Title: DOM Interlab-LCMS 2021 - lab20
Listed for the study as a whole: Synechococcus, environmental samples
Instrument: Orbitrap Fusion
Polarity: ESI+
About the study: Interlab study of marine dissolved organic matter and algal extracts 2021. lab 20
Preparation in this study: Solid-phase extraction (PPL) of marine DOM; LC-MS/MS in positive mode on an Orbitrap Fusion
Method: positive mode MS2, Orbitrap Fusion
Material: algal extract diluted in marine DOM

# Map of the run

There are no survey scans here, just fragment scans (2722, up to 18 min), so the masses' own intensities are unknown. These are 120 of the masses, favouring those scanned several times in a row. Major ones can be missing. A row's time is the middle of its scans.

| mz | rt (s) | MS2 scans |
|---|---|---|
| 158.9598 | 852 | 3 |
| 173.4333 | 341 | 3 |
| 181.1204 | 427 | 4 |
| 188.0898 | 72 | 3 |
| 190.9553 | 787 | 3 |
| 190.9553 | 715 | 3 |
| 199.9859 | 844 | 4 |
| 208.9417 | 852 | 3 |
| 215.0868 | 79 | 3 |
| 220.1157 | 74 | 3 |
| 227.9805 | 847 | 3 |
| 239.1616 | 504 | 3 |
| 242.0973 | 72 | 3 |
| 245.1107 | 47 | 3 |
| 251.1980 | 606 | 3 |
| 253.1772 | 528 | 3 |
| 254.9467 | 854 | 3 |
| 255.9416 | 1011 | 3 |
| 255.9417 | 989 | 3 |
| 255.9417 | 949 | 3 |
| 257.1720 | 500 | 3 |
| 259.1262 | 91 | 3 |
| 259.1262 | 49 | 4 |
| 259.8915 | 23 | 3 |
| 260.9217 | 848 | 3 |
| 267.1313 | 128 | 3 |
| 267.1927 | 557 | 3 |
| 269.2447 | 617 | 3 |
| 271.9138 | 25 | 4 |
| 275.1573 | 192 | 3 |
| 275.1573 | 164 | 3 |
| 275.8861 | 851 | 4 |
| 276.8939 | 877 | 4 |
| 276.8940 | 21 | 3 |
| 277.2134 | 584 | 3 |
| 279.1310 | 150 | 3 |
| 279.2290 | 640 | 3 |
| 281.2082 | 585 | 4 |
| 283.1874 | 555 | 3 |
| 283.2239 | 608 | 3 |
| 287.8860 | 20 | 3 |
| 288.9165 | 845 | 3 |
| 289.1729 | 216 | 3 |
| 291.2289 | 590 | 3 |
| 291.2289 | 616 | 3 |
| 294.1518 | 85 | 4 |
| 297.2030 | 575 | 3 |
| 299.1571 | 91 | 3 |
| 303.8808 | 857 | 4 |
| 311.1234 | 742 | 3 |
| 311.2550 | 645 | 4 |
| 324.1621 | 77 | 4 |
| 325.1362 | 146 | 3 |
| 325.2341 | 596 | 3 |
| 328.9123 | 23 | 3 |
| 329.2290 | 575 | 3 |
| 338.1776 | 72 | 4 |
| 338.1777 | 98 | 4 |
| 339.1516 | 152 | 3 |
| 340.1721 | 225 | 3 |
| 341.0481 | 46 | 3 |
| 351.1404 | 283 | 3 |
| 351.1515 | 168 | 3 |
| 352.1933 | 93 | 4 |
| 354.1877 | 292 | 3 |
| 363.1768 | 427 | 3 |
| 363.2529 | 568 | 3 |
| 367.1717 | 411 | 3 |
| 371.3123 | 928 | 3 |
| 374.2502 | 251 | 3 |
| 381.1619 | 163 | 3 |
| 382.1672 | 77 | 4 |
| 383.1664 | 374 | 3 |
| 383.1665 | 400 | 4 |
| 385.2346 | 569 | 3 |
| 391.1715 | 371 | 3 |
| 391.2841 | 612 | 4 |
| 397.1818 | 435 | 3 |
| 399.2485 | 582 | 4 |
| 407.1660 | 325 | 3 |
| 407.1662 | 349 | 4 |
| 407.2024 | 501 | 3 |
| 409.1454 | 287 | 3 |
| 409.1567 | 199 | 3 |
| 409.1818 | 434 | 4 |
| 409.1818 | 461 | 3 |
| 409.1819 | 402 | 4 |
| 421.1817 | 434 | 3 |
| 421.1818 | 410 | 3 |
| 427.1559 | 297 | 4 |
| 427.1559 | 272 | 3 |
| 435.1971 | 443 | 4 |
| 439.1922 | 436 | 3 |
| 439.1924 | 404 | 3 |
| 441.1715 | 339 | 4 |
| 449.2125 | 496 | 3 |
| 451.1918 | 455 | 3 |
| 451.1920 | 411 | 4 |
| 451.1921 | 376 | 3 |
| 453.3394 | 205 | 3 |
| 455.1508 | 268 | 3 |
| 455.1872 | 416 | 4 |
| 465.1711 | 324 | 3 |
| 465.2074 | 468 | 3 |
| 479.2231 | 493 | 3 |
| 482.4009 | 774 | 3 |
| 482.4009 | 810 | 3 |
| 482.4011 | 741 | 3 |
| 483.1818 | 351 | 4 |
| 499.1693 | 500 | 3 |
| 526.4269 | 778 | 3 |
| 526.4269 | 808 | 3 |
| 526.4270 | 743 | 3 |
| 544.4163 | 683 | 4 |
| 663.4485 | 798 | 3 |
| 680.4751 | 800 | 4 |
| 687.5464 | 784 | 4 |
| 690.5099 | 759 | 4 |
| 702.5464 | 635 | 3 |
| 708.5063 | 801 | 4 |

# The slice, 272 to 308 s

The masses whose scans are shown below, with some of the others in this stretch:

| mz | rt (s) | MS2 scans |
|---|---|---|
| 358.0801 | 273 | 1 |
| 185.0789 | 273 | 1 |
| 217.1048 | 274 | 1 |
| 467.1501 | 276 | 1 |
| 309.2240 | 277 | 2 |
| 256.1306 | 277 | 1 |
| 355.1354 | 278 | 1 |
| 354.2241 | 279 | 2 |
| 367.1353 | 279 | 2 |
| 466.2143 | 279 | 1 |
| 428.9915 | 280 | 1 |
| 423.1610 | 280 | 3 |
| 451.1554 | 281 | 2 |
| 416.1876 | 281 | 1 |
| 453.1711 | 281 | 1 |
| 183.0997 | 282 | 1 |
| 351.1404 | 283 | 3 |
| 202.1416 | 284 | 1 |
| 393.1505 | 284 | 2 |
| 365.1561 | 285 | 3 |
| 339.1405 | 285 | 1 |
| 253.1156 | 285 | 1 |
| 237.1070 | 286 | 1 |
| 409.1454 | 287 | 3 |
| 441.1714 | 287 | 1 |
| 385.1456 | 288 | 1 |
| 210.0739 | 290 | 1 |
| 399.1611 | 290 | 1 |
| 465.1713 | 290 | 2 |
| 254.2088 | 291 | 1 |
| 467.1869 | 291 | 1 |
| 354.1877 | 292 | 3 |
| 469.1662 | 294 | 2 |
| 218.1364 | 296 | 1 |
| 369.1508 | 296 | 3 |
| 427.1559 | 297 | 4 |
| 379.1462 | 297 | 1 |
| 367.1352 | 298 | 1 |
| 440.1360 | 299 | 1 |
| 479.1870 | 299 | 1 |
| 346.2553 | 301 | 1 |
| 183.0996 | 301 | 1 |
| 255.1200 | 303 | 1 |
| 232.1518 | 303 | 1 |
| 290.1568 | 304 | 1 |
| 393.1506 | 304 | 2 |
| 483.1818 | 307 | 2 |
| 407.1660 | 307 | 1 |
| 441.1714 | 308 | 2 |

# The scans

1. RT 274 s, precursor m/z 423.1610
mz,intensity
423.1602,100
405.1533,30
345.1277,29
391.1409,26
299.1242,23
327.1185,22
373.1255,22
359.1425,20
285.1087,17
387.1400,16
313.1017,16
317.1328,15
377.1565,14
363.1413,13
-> Likely formula C21H26O9 ([M+H]+, ion C21H27O9+).

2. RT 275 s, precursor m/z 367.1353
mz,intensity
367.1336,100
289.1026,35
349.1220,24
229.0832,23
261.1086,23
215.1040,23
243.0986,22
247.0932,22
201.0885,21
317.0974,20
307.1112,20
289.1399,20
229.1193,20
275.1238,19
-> Likely formula C18H22O8 ([M+H]+, ion C18H23O8+).
Peaks:
- 367.1336 precursor
- 317.0974 C17H17O6+
- 289.1399 C17H21O4+ (CH2O4 lost)
- 275.1238 C16H19O4+ (C2H4O4 lost)
- 261.1086 C15H17O4+ (C3H6O4 lost)
- 247.0932 C14H15O4+ (C4H8O4 lost)
- 243.0986 C15H15O3+ (C3H8O5 lost)
- 229.1193 C15H17O2+ (C3H6O6 lost)
- 229.0832 C14H13O3+ (C4H10O5 lost)
- 215.1040 C14H15O2+ (C4H8O6 lost)
- 201.0885 C13H13O2+ (C5H10O6 lost)

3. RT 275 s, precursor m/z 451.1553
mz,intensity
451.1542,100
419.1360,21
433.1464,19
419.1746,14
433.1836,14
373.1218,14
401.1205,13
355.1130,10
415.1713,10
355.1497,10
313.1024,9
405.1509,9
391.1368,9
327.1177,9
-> Composition C22H27O10+; not identified further.

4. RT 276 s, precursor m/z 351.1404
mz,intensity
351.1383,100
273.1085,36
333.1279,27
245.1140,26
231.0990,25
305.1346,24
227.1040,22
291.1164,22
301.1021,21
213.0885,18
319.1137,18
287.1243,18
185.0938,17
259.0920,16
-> Likely formula C18H22O7 ([M+H]+, ion C18H23O7+).
Peaks:
- 351.1383 precursor
- 319.1137 C17H19O6+ (CH4O lost)
- 305.1346 C17H21O5+ (CH2O2 lost)
- 287.1243 C17H19O4+ (CH2O2 + H2O lost)
- 273.1085 C16H17O4+ (C2H6O3 lost)
- 245.1140 C15H17O3+ (C3H6O4 lost)
- 231.0990 C14H15O3+ (C4H8O4 lost)
- 227.1040 C15H15O2+ (C3H8O5 lost)
- 213.0885 C14H13O2+ (C4H10O5 lost)
- 185.0938 C13H13O+ (C5H10O6 lost)

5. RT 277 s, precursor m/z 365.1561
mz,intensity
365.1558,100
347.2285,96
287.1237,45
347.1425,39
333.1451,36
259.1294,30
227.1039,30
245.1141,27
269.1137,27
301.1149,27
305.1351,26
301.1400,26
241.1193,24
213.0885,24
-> Likely formula C19H24O7 ([M+H]+, ion C19H25O7+).
Ranked candidates for C19H24O7 [M+H]+:
- Nagilactone B, CC(C)c1oc(=O)cc2c1C(O)C1OC(=O)C3(C)CC(O)C(O)C2(C)C13, p=17%
- CC(=O)OCC(=O)C1(O)CCC2C3CCC(=O)C(C=O)C3C(=O)CC21C, p=3%
- other, p=80%
Peaks:
- 365.1558 precursor
- 305.1351 C17H21O5+ (C2H4O2 lost)
- 301.1400 C18H21O4+ (CH2O2 + H2O lost)
- 287.1237 C17H19O4+ (C2H6O3 lost)
- 269.1137 C17H17O3+
- 259.1294 C16H19O3+ (C3H6O4 lost)
- 245.1141 C15H17O3+ (C4H8O4 lost)
- 241.1193 C16H17O2+ (C3H8O5 lost)
- 227.1039 C15H15O2+ (C4H10O5 lost)
- 213.0885 C14H13O2+ (C5H12O5 lost)

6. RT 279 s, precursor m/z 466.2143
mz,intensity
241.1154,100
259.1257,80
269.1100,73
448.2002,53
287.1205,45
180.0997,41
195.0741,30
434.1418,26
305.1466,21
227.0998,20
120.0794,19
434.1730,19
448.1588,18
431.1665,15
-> Tentative formulas, best first: C22H32N3O8+, score 0.55. The first would be C22H31N3O8 as [M+H]+. Under C22H32N3O8+: fragment formulas: 305.1466 C16H21N2O4+, 287.1205 C12H19N2O6+, 269.1100 C12H17N2O5+, 259.1257 C11H19N2O5+, 241.1154 C11H17N2O4+, 227.0998 C10H15N2O4+, 195.0741 C9H11N2O3+, 180.0997 C10H14NO2+, 120.0794 C8H10N+.

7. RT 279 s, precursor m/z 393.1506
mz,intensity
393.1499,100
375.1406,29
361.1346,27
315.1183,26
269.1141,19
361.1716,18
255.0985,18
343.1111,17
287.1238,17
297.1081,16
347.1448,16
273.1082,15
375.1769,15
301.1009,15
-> Likely formula C20H24O8 ([M+H]+, ion C20H25O8+).
Peaks:
- 393.1499 precursor
- 375.1406 C20H23O7+ (H2O lost)
- 347.1448 C19H23O6+ (CH2O2 lost)
- 315.1183 C18H19O5+ (C2H6O3 lost)
- 297.1081 C18H17O4+
- 287.1238 C17H19O4+ (C3H6O4 lost)
- 273.1082 C16H17O4+ (C4H8O4 lost)
- 269.1141 C17H17O3+ (C3H8O5 lost)
- 255.0985 C16H15O3+ (C4H10O5 lost)

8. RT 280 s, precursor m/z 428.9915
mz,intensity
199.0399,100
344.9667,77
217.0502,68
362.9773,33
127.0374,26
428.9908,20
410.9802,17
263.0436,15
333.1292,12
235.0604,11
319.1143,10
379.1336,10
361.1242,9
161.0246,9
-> Mass differences fit H2O to 410.9802. Fragments with one fitting formula: 127.0374 C6H7O3+.

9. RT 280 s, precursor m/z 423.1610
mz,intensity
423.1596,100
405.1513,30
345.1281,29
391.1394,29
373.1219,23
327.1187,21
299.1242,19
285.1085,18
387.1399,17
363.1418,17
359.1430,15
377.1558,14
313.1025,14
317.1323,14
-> Likely formula C21H26O9 ([M+H]+, ion C21H27O9+).
Peaks:
- 423.1596 precursor
- 387.1399 C21H23O7+ (2 H2O lost)
- 377.1558 C20H25O7+ (CH2O2 lost)
- 345.1281 C19H21O6+ (C2H6O3 lost)
- 327.1187 C19H19O5+
- 313.1025 C18H17O5+
- 299.1242 C18H19O4+ (C3H8O5 lost)
- 285.1085 C17H17O4+ (C4H10O5 lost)

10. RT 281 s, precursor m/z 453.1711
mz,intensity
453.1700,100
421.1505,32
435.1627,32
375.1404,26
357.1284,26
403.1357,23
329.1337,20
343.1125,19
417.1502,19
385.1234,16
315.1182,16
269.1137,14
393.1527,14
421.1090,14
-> Likely formula C22H28O10 ([M+H]+, ion C22H29O10+).

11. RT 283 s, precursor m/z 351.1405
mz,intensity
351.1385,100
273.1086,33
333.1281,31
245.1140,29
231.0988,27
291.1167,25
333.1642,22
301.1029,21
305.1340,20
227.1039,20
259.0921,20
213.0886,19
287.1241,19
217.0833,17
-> Likely formula C18H22O7 ([M+H]+, ion C18H23O7+).
Peaks:
- 351.1385 precursor
- 305.1340 C17H21O5+ (CH2O2 lost)
- 301.1029 C17H17O5+
- 287.1241 C17H19O4+ (CH2O2 + H2O lost)
- 273.1086 C16H17O4+ (C2H6O3 lost)
- 245.1140 C15H17O3+ (C3H6O4 lost)
- 231.0988 C14H15O3+ (C4H8O4 lost)
- 227.1039 C15H15O2+ (C3H8O5 lost)
- 217.0833 C13H13O3+ (C5H10O4 lost)
- 213.0886 C14H13O2+ (C4H10O5 lost)

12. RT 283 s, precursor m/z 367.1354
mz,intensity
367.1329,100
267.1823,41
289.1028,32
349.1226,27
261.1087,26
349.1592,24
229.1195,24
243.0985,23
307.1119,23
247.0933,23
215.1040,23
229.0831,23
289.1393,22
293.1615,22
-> Likely formula C18H22O8 ([M+H]+, ion C18H23O8+).
Peaks:
- 367.1329 precursor
- 289.1393 C17H21O4+ (CH2O4 lost)
- 289.1028 C16H17O5+ (C2H6O3 lost)
- 261.1087 C15H17O4+ (C3H6O4 lost)
- 247.0933 C14H15O4+ (C4H8O4 lost)
- 243.0985 C15H15O3+ (C3H8O5 lost)
- 229.1195 C15H17O2+ (C3H6O6 lost)
- 229.0831 C14H13O3+ (C4H10O5 lost)
- 215.1040 C14H15O2+ (C4H8O6 lost)

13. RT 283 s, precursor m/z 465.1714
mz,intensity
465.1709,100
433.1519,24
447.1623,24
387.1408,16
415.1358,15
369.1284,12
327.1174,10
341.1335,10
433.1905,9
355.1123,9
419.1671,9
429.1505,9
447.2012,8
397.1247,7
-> Likely formula C23H28O10 ([M+H]+, ion C23H29O10+).

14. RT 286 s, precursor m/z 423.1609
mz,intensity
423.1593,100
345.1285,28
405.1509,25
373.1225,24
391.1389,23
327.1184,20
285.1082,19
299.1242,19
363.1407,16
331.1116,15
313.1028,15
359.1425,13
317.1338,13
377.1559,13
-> Likely formula C21H26O9 ([M+H]+, ion C21H27O9+).
Peaks:
- 423.1593 precursor
- 405.1509 C21H25O8+ (H2O lost)
- 377.1559 C20H25O7+ (CH2O2 lost)
- 363.1407 C19H23O7+ (C2H4O2 lost)
- 345.1285 C19H21O6+ (C2H6O3 lost)
- 327.1184 C19H19O5+
- 317.1338 C18H21O5+ (C3H6O4 lost)
- 313.1028 C18H17O5+
- 299.1242 C18H19O4+ (C3H8O5 lost)
- 285.1082 C17H17O4+ (C4H10O5 lost)

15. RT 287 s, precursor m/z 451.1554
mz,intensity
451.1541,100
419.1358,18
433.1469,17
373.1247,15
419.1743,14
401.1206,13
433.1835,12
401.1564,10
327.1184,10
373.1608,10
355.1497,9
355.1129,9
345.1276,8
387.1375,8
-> Composition C22H27O10+; not identified further.

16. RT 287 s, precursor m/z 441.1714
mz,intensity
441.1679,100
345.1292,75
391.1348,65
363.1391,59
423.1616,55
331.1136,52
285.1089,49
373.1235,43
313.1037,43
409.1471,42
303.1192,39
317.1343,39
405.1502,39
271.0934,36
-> Likely formula C21H28O10 ([M+H]+, ion C21H29O10+).
Peaks:
- 441.1679 precursor
- 405.1502 C21H25O8+ (2 H2O lost)
- 391.1348 C20H23O8+
- 373.1235 C20H21O7+
- 363.1391 C19H23O7+ (C2H6O3 lost)
- 345.1292 C19H21O6+
- 331.1136 C18H19O6+
- 317.1343 C18H21O5+ (C3H8O5 lost)
- 313.1037 C18H17O5+
- 303.1192 C17H19O5+ (C4H10O5 lost)

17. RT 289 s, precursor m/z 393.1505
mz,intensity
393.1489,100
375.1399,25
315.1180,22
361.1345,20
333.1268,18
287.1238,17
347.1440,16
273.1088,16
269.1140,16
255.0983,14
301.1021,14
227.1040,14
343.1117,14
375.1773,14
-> Likely formula C20H24O8 ([M+H]+, ion C20H25O8+).
Peaks:
- 393.1489 precursor
- 375.1399 C20H23O7+ (H2O lost)
- 347.1440 C19H23O6+ (CH2O2 lost)
- 315.1180 C18H19O5+ (C2H6O3 lost)
- 287.1238 C17H19O4+ (C3H6O4 lost)
- 273.1088 C16H17O4+ (C4H8O4 lost)
- 269.1140 C17H17O3+ (C3H8O5 lost)
- 255.0983 C16H15O3+ (C4H10O5 lost)
- 227.1040 C15H15O2+ (C5H10O6 lost)

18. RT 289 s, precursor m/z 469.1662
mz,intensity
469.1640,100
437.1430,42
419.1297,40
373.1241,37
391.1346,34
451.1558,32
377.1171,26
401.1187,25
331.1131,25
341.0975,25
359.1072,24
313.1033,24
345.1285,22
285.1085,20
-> Ion formula probably C22H29O11+.
Peaks:
- 469.1640 precursor
- 451.1558 C22H27O10+ (H2O lost)
- 419.1297 C21H23O9+
- 401.1187 C21H21O8+
- 391.1346 C20H23O8+ (C2H6O3 lost)
- 373.1241 C20H21O7+
- 359.1072 C19H19O7+
- 345.1285 C19H21O6+ (C3H8O5 lost)
- 341.0975 C19H17O6+
- 331.1131 C18H19O6+ (C4H10O5 lost)
- 285.1085 C17H17O4+ (C5H12O7 lost)

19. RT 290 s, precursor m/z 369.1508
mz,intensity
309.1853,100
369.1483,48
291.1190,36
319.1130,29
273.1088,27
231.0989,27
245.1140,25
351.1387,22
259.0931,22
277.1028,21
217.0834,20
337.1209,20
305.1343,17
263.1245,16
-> Likely formula C18H24O8 ([M+H]+, ion C18H25O8+).
Peaks:
- 369.1483 precursor
- 351.1387 C18H23O7+ (H2O lost)
- 319.1130 C17H19O6+
- 305.1343 C17H21O5+ (CH2O2 + H2O lost)
- 291.1190 C16H19O5+ (C2H6O3 lost)
- 277.1028 C15H17O5+ (C3H8O3 lost)
- 273.1088 C16H17O4+
- 263.1245 C15H19O4+ (C3H6O4 lost)
- 259.0931 C15H15O4+
- 245.1140 C15H17O3+ (C3H8O5 lost)
- 231.0989 C14H15O3+ (C4H10O5 lost)
- 217.0834 C13H13O3+ (C5H12O5 lost)

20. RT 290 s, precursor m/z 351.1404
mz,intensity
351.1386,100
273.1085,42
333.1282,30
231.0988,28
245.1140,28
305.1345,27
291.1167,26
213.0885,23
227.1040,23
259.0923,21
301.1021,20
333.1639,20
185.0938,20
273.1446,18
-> Likely formula C18H22O7 ([M+H]+, ion C18H23O7+).
Peaks:
- 351.1386 precursor
- 305.1345 C17H21O5+ (CH2O2 lost)
- 273.1446 C17H21O3+ (CH2O4 lost)
- 273.1085 C16H17O4+ (C2H6O3 lost)
- 245.1140 C15H17O3+ (C3H6O4 lost)
- 231.0988 C14H15O3+ (C4H8O4 lost)
- 227.1040 C15H15O2+ (C3H8O5 lost)
- 213.0885 C14H13O2+ (C4H10O5 lost)
- 185.0938 C13H13O+ (C5H10O6 lost)

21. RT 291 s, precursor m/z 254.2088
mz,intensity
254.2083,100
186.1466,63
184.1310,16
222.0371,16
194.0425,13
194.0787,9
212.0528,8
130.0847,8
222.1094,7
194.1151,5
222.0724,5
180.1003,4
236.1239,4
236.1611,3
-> Ion formula probably C15H28NO2+.
Peaks:
- 254.2083 precursor
- 186.1466 C10H20NO2+ (C5H8 lost)
- 184.1310 C10H18NO2+ (C5H10 lost)
- 130.0847 C6H12NO2+ (C9H16 lost)

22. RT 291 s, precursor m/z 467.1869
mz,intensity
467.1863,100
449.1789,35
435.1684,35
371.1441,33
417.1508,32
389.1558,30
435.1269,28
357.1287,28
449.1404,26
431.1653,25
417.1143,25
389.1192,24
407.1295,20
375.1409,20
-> Likely formula C23H30O10 ([M+H]+, ion C23H31O10+).
Peaks:
- 467.1863 precursor
- 431.1653 C23H27O8+ (2 H2O lost)
- 417.1508 C22H25O8+
- 407.1295 C20H23O9+ (C3H8O lost)
- 389.1558 C21H25O7+ (C2H6O3 lost)
- 389.1192 C20H21O8+
- 371.1441 C21H23O6+
- 357.1287 C20H21O6+

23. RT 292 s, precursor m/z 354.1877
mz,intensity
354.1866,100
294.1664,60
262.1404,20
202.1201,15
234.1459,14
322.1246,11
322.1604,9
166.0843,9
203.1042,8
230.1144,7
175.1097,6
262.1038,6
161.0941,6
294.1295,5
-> Likely formula C18H27NO6 ([M+H]+, ion C18H28NO6+).
Ranked candidates for C18H27NO6 [M+H]+:
- COC(=O)CC1C(C(C)=CC=CC(C)C(=O)OC)CNC1C(=O)OC (in silico), p=14%
- other, p=86%
Peaks:
- 354.1866 precursor
- 322.1604 C17H24NO5+ (CH4O lost)
- 294.1664 C16H24NO4+ (C2H4O2 lost)
- 294.1295 C15H20NO5+ (C3H8O lost)
- 262.1404 C15H20NO3+ (C3H8O3 lost)
- 234.1459 C14H20NO2+ (C4H8O4 lost)
- 203.1042 C13H15O2+ (C5H13NO4 lost)
- 202.1201 C13H16NO+ (C5H12O5 lost)
- 175.1097 C12H15O+ (C6H13NO5 lost)
- 166.0843 C9H12NO2+ (C9H16O4 lost)
- 161.0941 C11H13O+ (C7H15NO5 lost)

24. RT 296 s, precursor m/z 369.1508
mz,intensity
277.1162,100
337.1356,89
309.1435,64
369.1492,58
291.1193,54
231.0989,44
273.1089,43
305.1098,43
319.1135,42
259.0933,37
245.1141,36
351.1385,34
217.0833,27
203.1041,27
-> Likely formula C18H24O8 ([M+H]+, ion C18H25O8+).
Peaks:
- 369.1492 precursor
- 319.1135 C17H19O6+
- 291.1193 C16H19O5+ (C2H6O3 lost)
- 273.1089 C16H17O4+
- 259.0933 C15H15O4+
- 245.1141 C15H17O3+ (C3H8O5 lost)
- 231.0989 C14H15O3+ (C4H10O5 lost)
- 217.0833 C13H13O3+ (C5H12O5 lost)
- 203.1041 C13H15O2+ (C5H10O6 lost)

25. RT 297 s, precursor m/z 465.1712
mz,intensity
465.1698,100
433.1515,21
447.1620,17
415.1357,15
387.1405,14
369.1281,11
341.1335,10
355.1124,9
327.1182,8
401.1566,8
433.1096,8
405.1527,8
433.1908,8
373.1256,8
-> Likely formula C23H28O10 ([M+H]+, ion C23H29O10+).

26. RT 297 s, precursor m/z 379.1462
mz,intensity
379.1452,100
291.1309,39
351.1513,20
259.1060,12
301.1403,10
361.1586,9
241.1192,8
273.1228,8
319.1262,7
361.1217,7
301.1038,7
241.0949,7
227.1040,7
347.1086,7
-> Ion formula probably C18H23N2O7+.
Peaks:
- 379.1452 precursor
- 351.1513 C17H23N2O6+ (CO lost)
- 319.1262 C16H19N2O5+ (C2H4O2 lost)
- 301.1038 C17H17O5+ (CH6N2O2 lost)
- 291.1309 C15H19N2O4+ (C3H4O3 lost)
- 241.1192 C16H17O2+ (C2H6N2O5 lost)
- 241.0949 C14H13N2O2+ (C4H10O5 lost)
- 227.1040 C15H15O2+ (C3H8N2O5 lost)

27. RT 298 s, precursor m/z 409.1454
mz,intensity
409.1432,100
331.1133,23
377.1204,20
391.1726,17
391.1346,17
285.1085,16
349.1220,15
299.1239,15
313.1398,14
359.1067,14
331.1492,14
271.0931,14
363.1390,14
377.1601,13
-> Likely formula C20H24O9 ([M+H]+, ion C20H25O9+).
Peaks:
- 409.1432 precursor
- 391.1346 C20H23O8+ (H2O lost)
- 363.1390 C19H23O7+ (CH2O2 lost)
- 331.1492 C19H23O5+ (CH2O4 lost)
- 331.1133 C18H19O6+ (C2H6O3 lost)
- 313.1398 C19H21O4+ (CH4O5 lost)
- 299.1239 C18H19O4+ (C2H6O5 lost)
- 285.1085 C17H17O4+ (C3H8O5 lost)
- 271.0931 C16H15O4+ (C4H10O5 lost)

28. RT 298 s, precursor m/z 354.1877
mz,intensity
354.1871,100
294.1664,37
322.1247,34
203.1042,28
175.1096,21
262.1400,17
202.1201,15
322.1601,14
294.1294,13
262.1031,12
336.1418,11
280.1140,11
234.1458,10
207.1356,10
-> Likely formula C18H27NO6 ([M+H]+, ion C18H28NO6+). Class: Carboxylic acids and derivatives.
Peaks:
- 354.1871 precursor
- 322.1601 C17H24NO5+ (CH4O lost)
- 294.1664 C16H24NO4+ (C2H4O2 lost)
- 294.1294 C15H20NO5+ (C3H8O lost)
- 280.1140 C14H18NO5+ (C4H10O lost)
- 262.1400 C15H20NO3+ (C3H8O3 lost)
- 234.1458 C14H20NO2+ (C4H8O4 lost)
- 207.1356 C13H19O2+ (C5H9NO4 lost)
- 203.1042 C13H15O2+ (C5H13NO4 lost)
- 202.1201 C13H16NO+ (C5H12O5 lost)
- 175.1096 C12H15O+ (C6H13NO5 lost)

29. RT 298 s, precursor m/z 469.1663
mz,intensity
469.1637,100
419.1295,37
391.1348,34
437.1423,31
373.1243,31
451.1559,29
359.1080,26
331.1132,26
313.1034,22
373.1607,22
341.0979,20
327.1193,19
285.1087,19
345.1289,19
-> Ion formula probably C22H29O11+.
Peaks:
- 469.1637 precursor
- 451.1559 C22H27O10+ (H2O lost)
- 419.1295 C21H23O9+
- 391.1348 C20H23O8+ (C2H6O3 lost)
- 373.1607 C21H25O6+ (CH4O5 lost)
- 373.1243 C20H21O7+
- 359.1080 C19H19O7+
- 345.1289 C19H21O6+ (C3H8O5 lost)
- 341.0979 C19H17O6+
- 331.1132 C18H19O6+ (C4H10O5 lost)
- 327.1193 C19H19O5+
- 285.1087 C17H17O4+ (C5H12O7 lost)

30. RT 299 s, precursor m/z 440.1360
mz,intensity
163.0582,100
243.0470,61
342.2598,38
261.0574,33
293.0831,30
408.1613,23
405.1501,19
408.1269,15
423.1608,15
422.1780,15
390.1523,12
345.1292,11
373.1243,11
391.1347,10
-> Fragments with one fitting formula: 163.0582 C6H11O5+.

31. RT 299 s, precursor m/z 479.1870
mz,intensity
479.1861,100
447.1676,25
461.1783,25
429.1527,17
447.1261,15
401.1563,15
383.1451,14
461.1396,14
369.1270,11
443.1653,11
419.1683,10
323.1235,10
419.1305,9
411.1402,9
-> Ion formula probably C24H31O10+.

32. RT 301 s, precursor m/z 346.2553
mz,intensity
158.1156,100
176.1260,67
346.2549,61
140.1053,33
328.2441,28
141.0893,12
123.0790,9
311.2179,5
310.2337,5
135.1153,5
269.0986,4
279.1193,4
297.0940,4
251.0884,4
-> Likely formula C18H35NO5 ([M+H]+, ion C18H36NO5+).
Peaks:
- 346.2549 precursor
- 328.2441 C18H34NO4+ (H2O lost)
- 311.2179 C18H31O4+ (H2O + NH3 lost)
- 310.2337 C18H32NO3+ (2 H2O lost)
- 176.1260 C8H18NO3+ (C10H18O2 lost)
- 158.1156 C8H16NO2+ (C10H20O3 lost)
- 141.0893 C8H13O2+
- 140.1053 C8H14NO+
- 135.1153 C10H15+
- 123.0790 C8H11O+

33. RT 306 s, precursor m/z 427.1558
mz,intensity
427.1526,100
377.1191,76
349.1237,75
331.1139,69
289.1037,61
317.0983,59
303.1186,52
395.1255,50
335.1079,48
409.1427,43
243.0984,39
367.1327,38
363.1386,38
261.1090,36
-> Likely formula C20H26O10 ([M+H]+, ion C20H27O10+).
Peaks:
- 427.1526 precursor
- 377.1191 C19H21O8+
- 363.1386 C19H23O7+ (CH2O2 + H2O lost)
- 349.1237 C18H21O7+ (C2H6O3 lost)
- 335.1079 C17H19O7+ (C3H8O3 lost)
- 331.1139 C18H19O6+
- 317.0983 C17H17O6+
- 303.1186 C17H19O5+ (C3H8O5 lost)
- 289.1037 C16H17O5+ (C4H10O5 lost)
- 261.1090 C15H17O4+ (C5H10O6 lost)
- 243.0984 C15H15O3+ (C5H12O7 lost)

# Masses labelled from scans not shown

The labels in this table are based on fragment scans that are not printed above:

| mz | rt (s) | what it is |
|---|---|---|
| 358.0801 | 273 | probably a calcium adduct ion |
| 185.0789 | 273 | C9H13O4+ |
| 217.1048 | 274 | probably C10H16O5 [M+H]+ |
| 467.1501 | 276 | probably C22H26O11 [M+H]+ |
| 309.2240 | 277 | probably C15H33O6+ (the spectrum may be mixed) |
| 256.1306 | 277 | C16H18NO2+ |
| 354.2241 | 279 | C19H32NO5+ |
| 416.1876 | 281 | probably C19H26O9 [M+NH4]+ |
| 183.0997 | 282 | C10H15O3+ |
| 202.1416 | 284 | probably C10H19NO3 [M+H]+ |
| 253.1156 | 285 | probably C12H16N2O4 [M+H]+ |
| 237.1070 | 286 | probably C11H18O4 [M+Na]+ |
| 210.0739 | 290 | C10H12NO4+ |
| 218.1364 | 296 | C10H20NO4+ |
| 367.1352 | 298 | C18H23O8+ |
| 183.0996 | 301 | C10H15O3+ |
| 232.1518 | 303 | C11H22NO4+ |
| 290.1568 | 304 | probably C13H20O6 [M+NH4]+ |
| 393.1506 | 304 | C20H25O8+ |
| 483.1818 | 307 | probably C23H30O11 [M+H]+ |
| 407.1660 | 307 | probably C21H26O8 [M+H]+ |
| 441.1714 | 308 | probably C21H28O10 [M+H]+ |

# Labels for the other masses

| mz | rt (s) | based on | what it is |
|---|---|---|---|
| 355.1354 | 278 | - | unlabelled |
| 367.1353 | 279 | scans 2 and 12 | probably C18H22O8 [M+H]+ |
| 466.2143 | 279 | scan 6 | unlabelled |
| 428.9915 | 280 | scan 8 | unlabelled |
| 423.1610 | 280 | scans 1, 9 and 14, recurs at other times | probably C21H26O9 [M+H]+ (perhaps background, or a peak's tail) |
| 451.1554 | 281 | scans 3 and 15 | probably C22H27O10+ |
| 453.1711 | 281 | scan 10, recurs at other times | probably C22H28O10 [M+H]+ (perhaps background, or a peak's tail) |
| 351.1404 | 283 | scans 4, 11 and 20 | probably C18H22O7 [M+H]+ |
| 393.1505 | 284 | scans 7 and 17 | probably C20H24O8 [M+H]+ |
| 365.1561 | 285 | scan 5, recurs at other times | probably C19H24O7 [M+H]+ (perhaps background, or a peak's tail) |
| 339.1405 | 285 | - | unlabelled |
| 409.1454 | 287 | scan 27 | probably C20H24O9 [M+H]+ |
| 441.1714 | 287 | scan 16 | probably C21H28O10 [M+H]+ |
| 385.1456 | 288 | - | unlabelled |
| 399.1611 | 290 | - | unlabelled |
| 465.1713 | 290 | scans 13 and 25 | probably C23H28O10 [M+H]+ |
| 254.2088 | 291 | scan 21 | tentatively C15H28NO2+ |
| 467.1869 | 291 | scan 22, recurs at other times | probably C23H30O10 [M+H]+ (perhaps background, or a peak's tail) |
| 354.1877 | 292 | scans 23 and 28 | probably C18H27NO6 [M+H]+ |
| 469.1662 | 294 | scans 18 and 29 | tentatively C22H29O11+ |
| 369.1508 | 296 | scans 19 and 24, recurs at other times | probably C18H24O8 [M+H]+ (perhaps background, or a peak's tail) |
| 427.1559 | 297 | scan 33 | probably C20H26O10 [M+H]+ |
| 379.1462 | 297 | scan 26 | tentatively C18H23N2O7+ |
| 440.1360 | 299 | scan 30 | unlabelled |
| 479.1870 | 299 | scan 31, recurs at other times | tentatively C24H31O10+ (perhaps background, or a peak's tail) |
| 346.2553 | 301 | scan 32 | probably C18H35NO5 [M+H]+ |
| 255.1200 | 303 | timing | probably [M+H-H2O]+ of the molecule that gives 290.1568 (C13H20O6) |

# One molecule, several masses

- At 304 s, 2 masses probably come from one molecule, C13H20O6: 290.1568 [M+NH4]+ and 255.1200 [M+H-H2O]+.